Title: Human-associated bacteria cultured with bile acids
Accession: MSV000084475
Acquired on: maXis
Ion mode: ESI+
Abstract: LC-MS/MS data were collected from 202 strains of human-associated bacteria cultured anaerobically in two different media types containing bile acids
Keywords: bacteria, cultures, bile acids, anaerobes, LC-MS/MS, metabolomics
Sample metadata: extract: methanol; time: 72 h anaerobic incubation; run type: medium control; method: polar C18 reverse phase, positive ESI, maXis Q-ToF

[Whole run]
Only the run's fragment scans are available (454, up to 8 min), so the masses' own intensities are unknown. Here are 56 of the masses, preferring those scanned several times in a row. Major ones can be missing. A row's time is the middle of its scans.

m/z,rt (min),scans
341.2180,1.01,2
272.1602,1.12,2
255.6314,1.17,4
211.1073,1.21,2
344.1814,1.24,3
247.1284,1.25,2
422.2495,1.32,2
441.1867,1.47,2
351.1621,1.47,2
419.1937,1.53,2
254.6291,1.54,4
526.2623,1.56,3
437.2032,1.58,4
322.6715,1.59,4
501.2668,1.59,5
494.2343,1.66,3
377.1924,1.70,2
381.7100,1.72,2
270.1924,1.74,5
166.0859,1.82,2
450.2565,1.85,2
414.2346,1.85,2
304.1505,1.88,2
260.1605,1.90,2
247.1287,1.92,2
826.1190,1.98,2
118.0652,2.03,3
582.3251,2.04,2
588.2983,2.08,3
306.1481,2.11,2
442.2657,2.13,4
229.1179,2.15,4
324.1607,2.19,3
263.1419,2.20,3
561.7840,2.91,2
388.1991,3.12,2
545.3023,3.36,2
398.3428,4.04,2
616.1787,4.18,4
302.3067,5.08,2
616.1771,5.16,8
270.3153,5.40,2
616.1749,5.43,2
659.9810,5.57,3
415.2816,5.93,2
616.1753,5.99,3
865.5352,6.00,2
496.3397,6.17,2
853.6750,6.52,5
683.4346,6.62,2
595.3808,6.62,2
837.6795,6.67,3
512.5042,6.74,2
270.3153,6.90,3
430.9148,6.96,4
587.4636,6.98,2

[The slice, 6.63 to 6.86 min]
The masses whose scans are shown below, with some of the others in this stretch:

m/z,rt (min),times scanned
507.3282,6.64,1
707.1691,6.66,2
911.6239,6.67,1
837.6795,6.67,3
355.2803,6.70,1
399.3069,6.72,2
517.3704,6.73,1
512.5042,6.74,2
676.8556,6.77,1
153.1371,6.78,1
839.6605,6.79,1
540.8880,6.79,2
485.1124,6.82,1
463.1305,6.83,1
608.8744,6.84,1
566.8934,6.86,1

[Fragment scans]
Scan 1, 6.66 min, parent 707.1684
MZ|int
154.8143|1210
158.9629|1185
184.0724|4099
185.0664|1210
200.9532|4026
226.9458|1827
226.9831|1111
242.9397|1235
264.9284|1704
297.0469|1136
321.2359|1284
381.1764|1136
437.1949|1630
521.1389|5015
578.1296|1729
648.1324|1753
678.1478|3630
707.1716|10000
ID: Neutral losses: C5H7NO3 to 578.1296. No formula scored well. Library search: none.

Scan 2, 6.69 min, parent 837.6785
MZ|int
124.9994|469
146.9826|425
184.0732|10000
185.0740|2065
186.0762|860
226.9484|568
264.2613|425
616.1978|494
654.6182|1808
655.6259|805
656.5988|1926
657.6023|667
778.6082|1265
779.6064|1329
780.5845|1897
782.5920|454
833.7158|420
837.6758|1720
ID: Best ion formula, uncertain: C47H95N2NaO6P+.
Peak formulas, by exact mass: m/z 146.9826 C2H5NaO4P+; m/z 778.6082 C44H86NNaO6P+ loss of C3H9N; m/z 779.6064 C43H85N2NaO6P+ loss of C4H10; m/z 837.6758 precursor

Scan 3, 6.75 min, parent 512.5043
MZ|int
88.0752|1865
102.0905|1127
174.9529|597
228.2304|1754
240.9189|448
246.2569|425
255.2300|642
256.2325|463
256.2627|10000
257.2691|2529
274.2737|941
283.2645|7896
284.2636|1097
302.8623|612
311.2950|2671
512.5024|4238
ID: Ion formula C32H66NO3+; adduct and structure open. This scan alone may not settle the call.
Peak formulas, by exact mass: m/z 88.0752 C4H10NO+; m/z 102.0905 C5H12NO+; m/z 256.2627 C16H34NO+; m/z 274.2737 C16H36NO2+; m/z 283.2645 C18H35O2+; m/z 311.2950 C20H39O2+; m/z 512.5024 precursor

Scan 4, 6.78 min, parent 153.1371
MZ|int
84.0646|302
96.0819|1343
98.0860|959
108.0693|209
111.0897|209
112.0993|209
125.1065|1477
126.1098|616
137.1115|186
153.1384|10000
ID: Neutral losses: C2H4 to 125.1065, C3H6 to 111.0897. No formula scored well. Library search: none.

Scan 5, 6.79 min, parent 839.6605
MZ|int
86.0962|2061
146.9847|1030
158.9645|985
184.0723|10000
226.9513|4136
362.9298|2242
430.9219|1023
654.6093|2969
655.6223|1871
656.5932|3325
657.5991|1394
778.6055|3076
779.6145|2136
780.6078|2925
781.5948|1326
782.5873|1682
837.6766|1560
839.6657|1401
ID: Best ion formula, uncertain: C46H93N2NaO7P+.
Peak formulas, by exact mass: m/z 86.0962 C5H12N+; m/z 146.9847 C4H4O4P+; m/z 778.6055 C44H86NNaO6P+ loss of C2H7NO; m/z 839.6657 precursor

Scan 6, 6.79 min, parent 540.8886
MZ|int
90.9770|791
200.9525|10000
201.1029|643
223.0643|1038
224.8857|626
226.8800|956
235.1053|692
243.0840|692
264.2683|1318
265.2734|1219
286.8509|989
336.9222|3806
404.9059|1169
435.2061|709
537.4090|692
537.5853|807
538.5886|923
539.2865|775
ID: Likely inorganic or metal-containing ion. This scan alone may not settle the call.

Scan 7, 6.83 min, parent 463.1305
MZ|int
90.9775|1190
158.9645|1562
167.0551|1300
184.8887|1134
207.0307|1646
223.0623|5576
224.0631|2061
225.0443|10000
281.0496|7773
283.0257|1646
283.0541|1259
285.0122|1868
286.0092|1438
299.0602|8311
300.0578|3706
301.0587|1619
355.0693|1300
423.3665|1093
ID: No formula scored well. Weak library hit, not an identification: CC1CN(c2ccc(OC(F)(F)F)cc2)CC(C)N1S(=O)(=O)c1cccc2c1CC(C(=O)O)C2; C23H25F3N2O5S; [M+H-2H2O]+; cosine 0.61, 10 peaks.

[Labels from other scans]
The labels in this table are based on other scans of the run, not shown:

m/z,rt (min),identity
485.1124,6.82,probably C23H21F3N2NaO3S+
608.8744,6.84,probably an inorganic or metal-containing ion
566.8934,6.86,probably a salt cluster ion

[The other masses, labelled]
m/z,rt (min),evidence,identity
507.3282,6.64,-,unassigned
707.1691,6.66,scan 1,unassigned
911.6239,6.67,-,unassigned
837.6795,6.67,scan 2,tentatively C47H95N2NaO6P+
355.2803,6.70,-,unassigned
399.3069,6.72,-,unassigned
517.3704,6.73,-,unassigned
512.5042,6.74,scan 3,probably C32H66NO3+
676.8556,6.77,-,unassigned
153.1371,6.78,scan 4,unassigned
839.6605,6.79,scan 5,tentatively C46H93N2NaO7P+
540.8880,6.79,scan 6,probably an inorganic or metal-containing ion
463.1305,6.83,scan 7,unassigned